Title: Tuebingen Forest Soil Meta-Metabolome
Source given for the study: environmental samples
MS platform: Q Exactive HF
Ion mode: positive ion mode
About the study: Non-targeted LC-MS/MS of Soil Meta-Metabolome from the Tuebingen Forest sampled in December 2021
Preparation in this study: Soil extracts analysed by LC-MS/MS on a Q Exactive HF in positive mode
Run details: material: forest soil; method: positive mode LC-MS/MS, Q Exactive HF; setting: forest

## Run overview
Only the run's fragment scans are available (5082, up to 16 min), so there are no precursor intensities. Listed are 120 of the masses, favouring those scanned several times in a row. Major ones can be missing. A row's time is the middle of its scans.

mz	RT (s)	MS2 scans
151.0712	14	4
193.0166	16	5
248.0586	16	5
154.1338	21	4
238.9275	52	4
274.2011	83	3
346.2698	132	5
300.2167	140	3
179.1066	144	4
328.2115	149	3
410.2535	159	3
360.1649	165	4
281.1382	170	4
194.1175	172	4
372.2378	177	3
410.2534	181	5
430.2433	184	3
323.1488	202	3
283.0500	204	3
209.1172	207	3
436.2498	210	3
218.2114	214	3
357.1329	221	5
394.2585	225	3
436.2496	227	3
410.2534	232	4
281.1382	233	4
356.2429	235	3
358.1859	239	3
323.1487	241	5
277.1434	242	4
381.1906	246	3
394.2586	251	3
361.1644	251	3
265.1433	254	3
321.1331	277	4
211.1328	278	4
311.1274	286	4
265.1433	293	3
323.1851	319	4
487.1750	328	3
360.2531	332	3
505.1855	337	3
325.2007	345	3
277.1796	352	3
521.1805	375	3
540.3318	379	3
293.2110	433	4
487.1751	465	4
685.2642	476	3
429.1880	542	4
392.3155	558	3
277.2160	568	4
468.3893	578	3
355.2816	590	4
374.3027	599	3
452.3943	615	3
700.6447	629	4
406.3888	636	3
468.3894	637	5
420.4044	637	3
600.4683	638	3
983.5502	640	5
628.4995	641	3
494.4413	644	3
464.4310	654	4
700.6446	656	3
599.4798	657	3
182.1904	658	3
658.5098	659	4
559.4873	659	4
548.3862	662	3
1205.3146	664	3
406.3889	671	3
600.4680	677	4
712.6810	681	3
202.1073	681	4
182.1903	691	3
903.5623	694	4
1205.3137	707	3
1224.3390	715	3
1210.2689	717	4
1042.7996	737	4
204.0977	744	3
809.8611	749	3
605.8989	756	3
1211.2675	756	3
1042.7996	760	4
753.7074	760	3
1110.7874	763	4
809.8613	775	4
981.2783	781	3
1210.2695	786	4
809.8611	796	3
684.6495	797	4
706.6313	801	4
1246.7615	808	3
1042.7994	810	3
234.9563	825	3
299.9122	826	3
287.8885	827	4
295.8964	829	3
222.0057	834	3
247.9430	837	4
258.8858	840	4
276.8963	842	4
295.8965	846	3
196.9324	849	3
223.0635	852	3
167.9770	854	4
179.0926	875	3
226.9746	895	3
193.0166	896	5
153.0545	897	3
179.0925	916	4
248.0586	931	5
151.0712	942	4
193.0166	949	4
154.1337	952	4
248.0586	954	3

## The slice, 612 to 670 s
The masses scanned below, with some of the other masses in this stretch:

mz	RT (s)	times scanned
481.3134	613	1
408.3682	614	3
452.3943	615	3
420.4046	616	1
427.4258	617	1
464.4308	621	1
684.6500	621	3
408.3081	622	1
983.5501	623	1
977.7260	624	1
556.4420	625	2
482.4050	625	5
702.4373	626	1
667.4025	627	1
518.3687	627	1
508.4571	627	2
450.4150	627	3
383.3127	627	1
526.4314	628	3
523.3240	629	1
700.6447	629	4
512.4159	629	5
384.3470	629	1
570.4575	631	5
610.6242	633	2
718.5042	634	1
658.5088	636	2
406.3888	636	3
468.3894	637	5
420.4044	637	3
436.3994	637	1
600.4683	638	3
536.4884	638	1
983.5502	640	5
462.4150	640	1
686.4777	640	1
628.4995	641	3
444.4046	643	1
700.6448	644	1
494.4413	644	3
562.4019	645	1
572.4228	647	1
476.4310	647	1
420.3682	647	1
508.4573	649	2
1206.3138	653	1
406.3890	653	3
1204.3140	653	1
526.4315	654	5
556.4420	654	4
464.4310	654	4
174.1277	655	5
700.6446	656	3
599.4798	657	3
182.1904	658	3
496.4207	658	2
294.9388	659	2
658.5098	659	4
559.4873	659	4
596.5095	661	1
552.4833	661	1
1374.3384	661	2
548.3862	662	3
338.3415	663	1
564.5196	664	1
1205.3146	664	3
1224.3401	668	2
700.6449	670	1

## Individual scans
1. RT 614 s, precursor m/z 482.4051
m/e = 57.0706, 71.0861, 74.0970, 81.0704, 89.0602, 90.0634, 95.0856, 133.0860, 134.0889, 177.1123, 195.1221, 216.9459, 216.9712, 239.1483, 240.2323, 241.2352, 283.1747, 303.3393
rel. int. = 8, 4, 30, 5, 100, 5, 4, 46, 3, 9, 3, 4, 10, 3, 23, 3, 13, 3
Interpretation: Fragments: 283.1747 C12H27O7+, 240.2323 C15H30NO+. Composition C25H56NO7+; not identified further.

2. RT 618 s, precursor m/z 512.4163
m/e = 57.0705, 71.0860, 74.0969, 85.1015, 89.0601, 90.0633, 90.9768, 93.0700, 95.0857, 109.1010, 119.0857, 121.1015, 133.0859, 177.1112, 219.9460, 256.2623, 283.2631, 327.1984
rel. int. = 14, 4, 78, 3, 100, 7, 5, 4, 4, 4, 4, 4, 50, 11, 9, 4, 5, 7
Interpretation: Peaks explained: 89.0601 C4H9O2+, 57.0705 C4H9+. Tentative composition C26H58NO8+.

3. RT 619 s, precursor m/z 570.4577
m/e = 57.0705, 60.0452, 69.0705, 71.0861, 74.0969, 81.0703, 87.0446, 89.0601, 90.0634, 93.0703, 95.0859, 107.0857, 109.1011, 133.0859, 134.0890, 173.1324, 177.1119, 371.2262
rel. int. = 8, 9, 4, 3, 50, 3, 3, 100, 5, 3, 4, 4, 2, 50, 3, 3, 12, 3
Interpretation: Assigned ions: 177.1119 C8H17O4+, 89.0601 C4H9O2+. Tentative composition C29H64NO9+.

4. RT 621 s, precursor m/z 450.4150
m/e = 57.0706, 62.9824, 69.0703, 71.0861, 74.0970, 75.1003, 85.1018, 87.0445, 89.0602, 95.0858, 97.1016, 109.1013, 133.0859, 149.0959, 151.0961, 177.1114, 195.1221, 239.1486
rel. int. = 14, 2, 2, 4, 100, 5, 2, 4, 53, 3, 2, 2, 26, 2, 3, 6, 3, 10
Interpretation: Assigned ions: 87.0445 C4H7O2+, 71.0861 C5H11+, 57.0706 C4H9+. Tentative composition C25H56NO5+.

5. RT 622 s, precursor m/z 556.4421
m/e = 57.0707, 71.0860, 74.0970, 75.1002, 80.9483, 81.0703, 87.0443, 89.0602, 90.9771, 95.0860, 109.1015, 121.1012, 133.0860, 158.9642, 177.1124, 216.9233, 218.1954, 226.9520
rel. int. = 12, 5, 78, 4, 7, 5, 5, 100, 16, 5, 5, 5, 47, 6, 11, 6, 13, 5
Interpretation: Assigned product ions: 177.1124 C8H17O4+, 95.0860 C7H11+, 89.0602 C4H9O2+, 87.0443 C4H7O2+, 71.0860 C5H11+, 57.0707 C4H9+. Tentative composition C28H62NO9+.

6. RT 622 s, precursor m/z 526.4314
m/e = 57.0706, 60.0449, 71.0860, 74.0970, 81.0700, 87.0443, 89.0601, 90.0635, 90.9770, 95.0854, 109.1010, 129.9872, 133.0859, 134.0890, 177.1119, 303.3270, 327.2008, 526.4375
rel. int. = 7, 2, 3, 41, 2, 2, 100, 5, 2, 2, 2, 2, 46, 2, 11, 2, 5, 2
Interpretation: Tentative composition C27H60NO8+.

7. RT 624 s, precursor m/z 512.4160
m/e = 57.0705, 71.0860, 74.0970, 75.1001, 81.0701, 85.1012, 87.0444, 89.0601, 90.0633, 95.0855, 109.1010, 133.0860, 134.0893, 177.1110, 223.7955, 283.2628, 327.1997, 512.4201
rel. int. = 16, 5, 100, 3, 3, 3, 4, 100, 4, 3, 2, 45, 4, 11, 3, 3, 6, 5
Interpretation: Fragment formulas: 89.0601 C4H9O2+, 87.0444 C4H7O2+, 71.0860 C5H11+, 57.0705 C4H9+. Tentative composition C26H58NO8+. Class: Organooxygen compounds.

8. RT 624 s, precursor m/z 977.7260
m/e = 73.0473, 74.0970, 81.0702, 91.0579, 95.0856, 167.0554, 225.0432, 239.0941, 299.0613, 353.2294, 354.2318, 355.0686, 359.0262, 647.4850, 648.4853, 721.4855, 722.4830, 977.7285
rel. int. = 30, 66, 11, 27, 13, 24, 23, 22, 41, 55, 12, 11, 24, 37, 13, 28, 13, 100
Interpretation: Low-mass fragments fit 95.0856 C7H11+, 81.0702 C6H9+, 74.0970 C4H12N+. No formula scored well. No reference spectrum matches.

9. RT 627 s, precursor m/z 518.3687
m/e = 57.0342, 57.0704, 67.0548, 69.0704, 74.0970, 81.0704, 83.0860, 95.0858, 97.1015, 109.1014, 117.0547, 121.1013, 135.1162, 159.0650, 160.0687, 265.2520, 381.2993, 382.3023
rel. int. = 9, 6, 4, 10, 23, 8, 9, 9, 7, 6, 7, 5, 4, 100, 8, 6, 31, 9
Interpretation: Fragments: 159.0650 C7H11O4+, 69.0704 C5H9+, 57.0342 C3H5O+. Composition C27H52NO8+; not identified further.

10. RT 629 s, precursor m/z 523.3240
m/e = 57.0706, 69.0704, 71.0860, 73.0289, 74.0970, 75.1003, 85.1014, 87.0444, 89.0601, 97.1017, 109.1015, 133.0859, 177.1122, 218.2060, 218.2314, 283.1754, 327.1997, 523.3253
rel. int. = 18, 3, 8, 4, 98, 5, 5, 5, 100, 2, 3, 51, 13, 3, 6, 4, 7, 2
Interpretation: Peaks explained: 87.0444 C4H7O2+, 85.1014 C6H13+, 73.0289 C3H5O2+, 71.0860 C5H11+, 57.0706 C4H9+. Ion C27H48NaO8+, likely [M+Na]+ of C27H48O8; structure open.

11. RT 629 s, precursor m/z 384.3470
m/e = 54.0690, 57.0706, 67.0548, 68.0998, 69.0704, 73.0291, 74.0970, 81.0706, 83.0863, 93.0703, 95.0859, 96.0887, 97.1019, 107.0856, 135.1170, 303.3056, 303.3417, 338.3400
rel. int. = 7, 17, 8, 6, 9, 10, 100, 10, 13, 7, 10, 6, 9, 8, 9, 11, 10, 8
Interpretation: Assigned ions: 83.0863 C6H11+, 74.0970 C4H12N+, 57.0706 C4H9+. Composition C23H46NO3+; not identified further.
Chance of each structure for C23H45NO3 [M+H]+: CCCCNC(=O)CCCCCCCCCCCCCCCCCC(=O)O (in silico) 0.07; N-Stearoyl valine, CCCCCCCCCCCCCCCCCC(=O)NC(C(=O)O)C(C)C 0.04; not listed 0.89

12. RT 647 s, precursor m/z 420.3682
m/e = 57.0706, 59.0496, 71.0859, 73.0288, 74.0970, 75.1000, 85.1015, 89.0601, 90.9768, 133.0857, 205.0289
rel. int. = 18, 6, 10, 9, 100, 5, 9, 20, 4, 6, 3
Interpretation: Fragments: 85.1015 C6H13+, 73.0288 C3H5O2+, 71.0859 C5H11+, 59.0496 C3H7O+, 57.0706 C4H9+. Composition C23H50NO5+; not identified further.

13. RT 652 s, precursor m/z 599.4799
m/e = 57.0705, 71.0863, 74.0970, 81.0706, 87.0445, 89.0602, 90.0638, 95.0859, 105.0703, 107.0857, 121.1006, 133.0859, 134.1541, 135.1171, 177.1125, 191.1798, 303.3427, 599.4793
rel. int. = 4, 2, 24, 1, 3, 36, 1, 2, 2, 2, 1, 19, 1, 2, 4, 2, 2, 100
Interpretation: Tentative composition C40H64NaO2+. This ion alone may not settle the call.

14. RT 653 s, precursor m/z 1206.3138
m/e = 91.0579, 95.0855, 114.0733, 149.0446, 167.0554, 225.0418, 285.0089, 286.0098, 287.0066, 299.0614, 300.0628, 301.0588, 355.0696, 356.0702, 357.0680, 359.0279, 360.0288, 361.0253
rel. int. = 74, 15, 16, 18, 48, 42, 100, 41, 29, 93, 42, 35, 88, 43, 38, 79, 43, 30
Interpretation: Likely siloxane background ion.

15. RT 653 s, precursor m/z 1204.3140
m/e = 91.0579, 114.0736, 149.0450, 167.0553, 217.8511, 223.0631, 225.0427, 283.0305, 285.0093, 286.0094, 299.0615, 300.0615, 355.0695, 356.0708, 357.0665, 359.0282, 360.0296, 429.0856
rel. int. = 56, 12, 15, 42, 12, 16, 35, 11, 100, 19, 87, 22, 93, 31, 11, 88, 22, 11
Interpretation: Likely siloxane background ion.

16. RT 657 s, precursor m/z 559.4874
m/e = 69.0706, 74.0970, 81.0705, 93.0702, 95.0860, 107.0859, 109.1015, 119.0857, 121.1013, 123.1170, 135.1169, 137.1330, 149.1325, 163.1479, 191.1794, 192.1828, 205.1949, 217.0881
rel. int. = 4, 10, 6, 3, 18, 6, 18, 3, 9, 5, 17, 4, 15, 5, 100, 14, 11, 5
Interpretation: Tentative composition C40H63O+. This ion alone may not settle the call.

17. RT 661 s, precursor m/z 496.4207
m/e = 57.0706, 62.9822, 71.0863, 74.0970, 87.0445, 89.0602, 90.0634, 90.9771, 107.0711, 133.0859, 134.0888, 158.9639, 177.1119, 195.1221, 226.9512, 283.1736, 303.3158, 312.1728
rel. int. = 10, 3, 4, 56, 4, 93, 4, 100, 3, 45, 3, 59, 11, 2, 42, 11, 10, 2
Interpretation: Tentative composition C26H58NO7+.

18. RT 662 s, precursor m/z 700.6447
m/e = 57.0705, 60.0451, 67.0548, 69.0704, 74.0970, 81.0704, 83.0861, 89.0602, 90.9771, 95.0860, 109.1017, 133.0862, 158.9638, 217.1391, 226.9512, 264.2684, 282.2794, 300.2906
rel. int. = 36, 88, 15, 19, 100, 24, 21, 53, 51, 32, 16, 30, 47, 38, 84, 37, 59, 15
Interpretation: Assigned product ions: 282.2794 C18H36NO+, 264.2684 C18H34N+, 95.0860 C7H11+, 74.0970 C4H12N+, 60.0451 C2H6NO+, 57.0705 C4H9+. Tentatively the lipid Cer 42:0;O5 (C42H85NO6, [M+H]+).

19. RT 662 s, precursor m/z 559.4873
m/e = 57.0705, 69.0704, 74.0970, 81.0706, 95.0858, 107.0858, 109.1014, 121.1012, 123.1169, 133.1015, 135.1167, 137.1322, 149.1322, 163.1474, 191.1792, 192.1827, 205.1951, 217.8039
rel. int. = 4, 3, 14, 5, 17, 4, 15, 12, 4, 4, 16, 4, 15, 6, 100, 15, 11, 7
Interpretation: Tentative composition C40H63O+. This ion alone may not settle the call.

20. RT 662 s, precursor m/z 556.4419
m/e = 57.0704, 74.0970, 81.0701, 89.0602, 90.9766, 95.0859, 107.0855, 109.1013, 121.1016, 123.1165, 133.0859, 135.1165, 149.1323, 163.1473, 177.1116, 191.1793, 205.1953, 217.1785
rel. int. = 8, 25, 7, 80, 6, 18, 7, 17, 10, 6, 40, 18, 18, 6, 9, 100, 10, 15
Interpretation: Assigned product ions: 191.1793 C14H23+, 89.0602 C4H9O2+. Tentative composition C28H62NO9+.

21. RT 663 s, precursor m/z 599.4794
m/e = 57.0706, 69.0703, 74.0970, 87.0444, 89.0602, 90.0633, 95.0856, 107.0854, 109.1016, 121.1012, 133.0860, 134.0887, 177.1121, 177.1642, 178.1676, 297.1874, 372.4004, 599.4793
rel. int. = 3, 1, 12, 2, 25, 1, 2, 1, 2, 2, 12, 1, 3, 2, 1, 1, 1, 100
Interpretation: Tentative composition C40H64NaO2+. This ion alone may not settle the call.

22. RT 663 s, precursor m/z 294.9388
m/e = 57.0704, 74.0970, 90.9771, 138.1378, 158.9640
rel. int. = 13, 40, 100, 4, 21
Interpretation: Likely salt cluster ion.

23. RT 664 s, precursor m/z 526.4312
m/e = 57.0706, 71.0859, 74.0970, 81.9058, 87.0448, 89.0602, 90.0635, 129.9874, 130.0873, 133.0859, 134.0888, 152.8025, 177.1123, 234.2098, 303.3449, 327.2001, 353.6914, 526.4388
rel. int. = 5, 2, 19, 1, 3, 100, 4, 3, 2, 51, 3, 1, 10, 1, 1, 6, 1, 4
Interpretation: Tentative composition C27H60NO8+. Class: Organooxygen compounds.
Chance of each structure for C27H56O8 [M+NH4]+: CCCCCCCCCCCCCOCCOCCOCCOCCOCCOCCOCCO 0.24; CC(C)CCCCCCCCCCOCCOCCOCCOCCOCCOCCOCCO 0.03; CCCCCCCCCCCC(C)OCCOCCOCCOCCOCCOCCOCCO (in silico) 0.03; not listed 0.70

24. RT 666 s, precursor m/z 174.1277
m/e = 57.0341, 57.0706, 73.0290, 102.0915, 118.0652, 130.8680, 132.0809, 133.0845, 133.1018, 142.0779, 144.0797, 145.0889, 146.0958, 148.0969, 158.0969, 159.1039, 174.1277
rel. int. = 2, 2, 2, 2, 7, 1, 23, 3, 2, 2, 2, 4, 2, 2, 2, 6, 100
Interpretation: Precursor loses C3H6 to 132.0809, C4H8 to 118.0652. Assigned product ions: 158.0969 C11H12N+, 146.0958 C10H12N+, 132.0809 C9H10N+, 118.0652 C8H8N+. Likely 2,2,4-Trimethyl-1,2-dihydroquinoline, CC1=CC(C)(C)Nc2ccccc21 (C12H15N, [M+H]+).
Chance of each structure for C12H15N [M+H]+: 2,2,4-Trimethyl-1,2-dihydroquinoline, CC1=CC(C)(C)Nc2ccccc21 0.83; not listed 0.17

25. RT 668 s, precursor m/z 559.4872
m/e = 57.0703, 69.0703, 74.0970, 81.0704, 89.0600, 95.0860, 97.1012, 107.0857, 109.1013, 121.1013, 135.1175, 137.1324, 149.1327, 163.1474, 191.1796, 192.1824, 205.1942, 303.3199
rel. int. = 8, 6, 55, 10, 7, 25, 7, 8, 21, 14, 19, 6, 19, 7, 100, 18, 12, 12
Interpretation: Low-mass fragments fit 149.1327 C11H17+, 109.1013 C8H13+, 95.0860 C7H11+, 81.0704 C6H9+, 74.0970 C4H12N+. No formula scored well. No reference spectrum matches.

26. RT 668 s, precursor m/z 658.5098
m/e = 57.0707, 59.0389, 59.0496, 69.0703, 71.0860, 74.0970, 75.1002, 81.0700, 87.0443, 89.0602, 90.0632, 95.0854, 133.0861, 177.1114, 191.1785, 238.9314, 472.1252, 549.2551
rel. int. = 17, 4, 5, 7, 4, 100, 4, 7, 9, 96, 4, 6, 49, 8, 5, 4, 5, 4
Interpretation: Tentative composition C33H72NO11+. The call may need more than this one scan.

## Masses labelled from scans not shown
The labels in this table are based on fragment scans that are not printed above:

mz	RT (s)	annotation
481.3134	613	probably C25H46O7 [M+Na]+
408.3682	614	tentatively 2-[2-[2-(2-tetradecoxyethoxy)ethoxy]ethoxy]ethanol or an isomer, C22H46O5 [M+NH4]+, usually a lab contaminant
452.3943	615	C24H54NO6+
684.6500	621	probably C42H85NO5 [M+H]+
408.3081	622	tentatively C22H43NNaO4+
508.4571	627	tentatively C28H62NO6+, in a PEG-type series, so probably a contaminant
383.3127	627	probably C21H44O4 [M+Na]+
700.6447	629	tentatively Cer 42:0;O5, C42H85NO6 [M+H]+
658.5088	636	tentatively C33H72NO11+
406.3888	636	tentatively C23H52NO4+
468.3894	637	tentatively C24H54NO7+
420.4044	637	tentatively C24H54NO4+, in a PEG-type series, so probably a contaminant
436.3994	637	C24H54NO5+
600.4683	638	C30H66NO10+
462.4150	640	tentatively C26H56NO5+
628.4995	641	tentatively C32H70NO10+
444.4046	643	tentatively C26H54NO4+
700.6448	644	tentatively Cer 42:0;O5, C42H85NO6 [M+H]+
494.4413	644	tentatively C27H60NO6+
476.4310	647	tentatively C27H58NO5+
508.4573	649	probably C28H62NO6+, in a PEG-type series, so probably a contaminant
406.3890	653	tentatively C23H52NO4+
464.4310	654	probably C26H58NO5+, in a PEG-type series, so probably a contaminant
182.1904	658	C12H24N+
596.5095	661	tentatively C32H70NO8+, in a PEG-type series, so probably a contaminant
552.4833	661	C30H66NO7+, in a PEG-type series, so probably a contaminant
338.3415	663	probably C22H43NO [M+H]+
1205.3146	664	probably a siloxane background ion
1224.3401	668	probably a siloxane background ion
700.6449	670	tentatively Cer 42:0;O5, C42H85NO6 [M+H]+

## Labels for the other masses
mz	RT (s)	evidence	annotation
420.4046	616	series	probably an ethoxylated polymer, in a series with steps of C2H4O
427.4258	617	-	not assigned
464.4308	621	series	probably an ethoxylated polymer, in a series with steps of C2H4O
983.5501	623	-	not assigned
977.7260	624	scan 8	not assigned
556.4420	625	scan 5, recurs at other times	tentatively C28H62NO9+ (perhaps background, or a peak's tail)
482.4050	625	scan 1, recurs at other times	C25H56NO7+ (perhaps background, or a peak's tail)
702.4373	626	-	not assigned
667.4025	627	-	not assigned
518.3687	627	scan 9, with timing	probably [M+NH4]+ of the molecule that gives 523.3240 (C27H48O8)
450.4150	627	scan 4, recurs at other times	tentatively C25H56NO5+ (perhaps background, or a peak's tail)
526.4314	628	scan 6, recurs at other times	tentatively C27H60NO8+ (perhaps background, or a peak's tail)
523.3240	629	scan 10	probably C27H48O8 [M+Na]+
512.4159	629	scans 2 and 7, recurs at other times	tentatively C26H58NO8+ (perhaps background, or a peak's tail)
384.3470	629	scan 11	C23H46NO3+
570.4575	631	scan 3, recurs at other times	tentatively C29H64NO9+ (perhaps background, or a peak's tail)
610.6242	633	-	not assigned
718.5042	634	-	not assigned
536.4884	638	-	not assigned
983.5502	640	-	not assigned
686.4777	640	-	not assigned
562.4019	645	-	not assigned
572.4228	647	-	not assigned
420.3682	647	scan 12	C23H50NO5+
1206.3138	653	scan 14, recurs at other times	probably a siloxane background ion (perhaps background, or a peak's tail)
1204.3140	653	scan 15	probably a siloxane background ion
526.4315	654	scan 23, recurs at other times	tentatively C27H60NO8+ (perhaps background, or a peak's tail)
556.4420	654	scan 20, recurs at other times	tentatively C28H62NO9+ (perhaps background, or a peak's tail)
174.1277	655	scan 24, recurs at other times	likely 2,2,4-Trimethyl-1,2-dihydroquinoline, C12H15N [M+H]+, usually a lab contaminant (perhaps background, or a peak's tail)
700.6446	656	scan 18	tentatively Cer 42:0;O5, C42H85NO6 [M+H]+
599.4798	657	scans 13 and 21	tentatively C40H64NaO2+
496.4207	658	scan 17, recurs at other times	tentatively C26H58NO7+ (perhaps background, or a peak's tail)
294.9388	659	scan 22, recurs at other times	probably a salt cluster ion (perhaps background, or a peak's tail)
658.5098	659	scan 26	tentatively C33H72NO11+
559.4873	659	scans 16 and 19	tentatively C40H63O+
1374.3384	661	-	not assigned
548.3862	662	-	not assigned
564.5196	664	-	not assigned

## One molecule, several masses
- At 629 s, 2 masses probably come from one molecule, C27H48O8: 523.3240 [M+Na]+ and 518.3687 [M+NH4]+.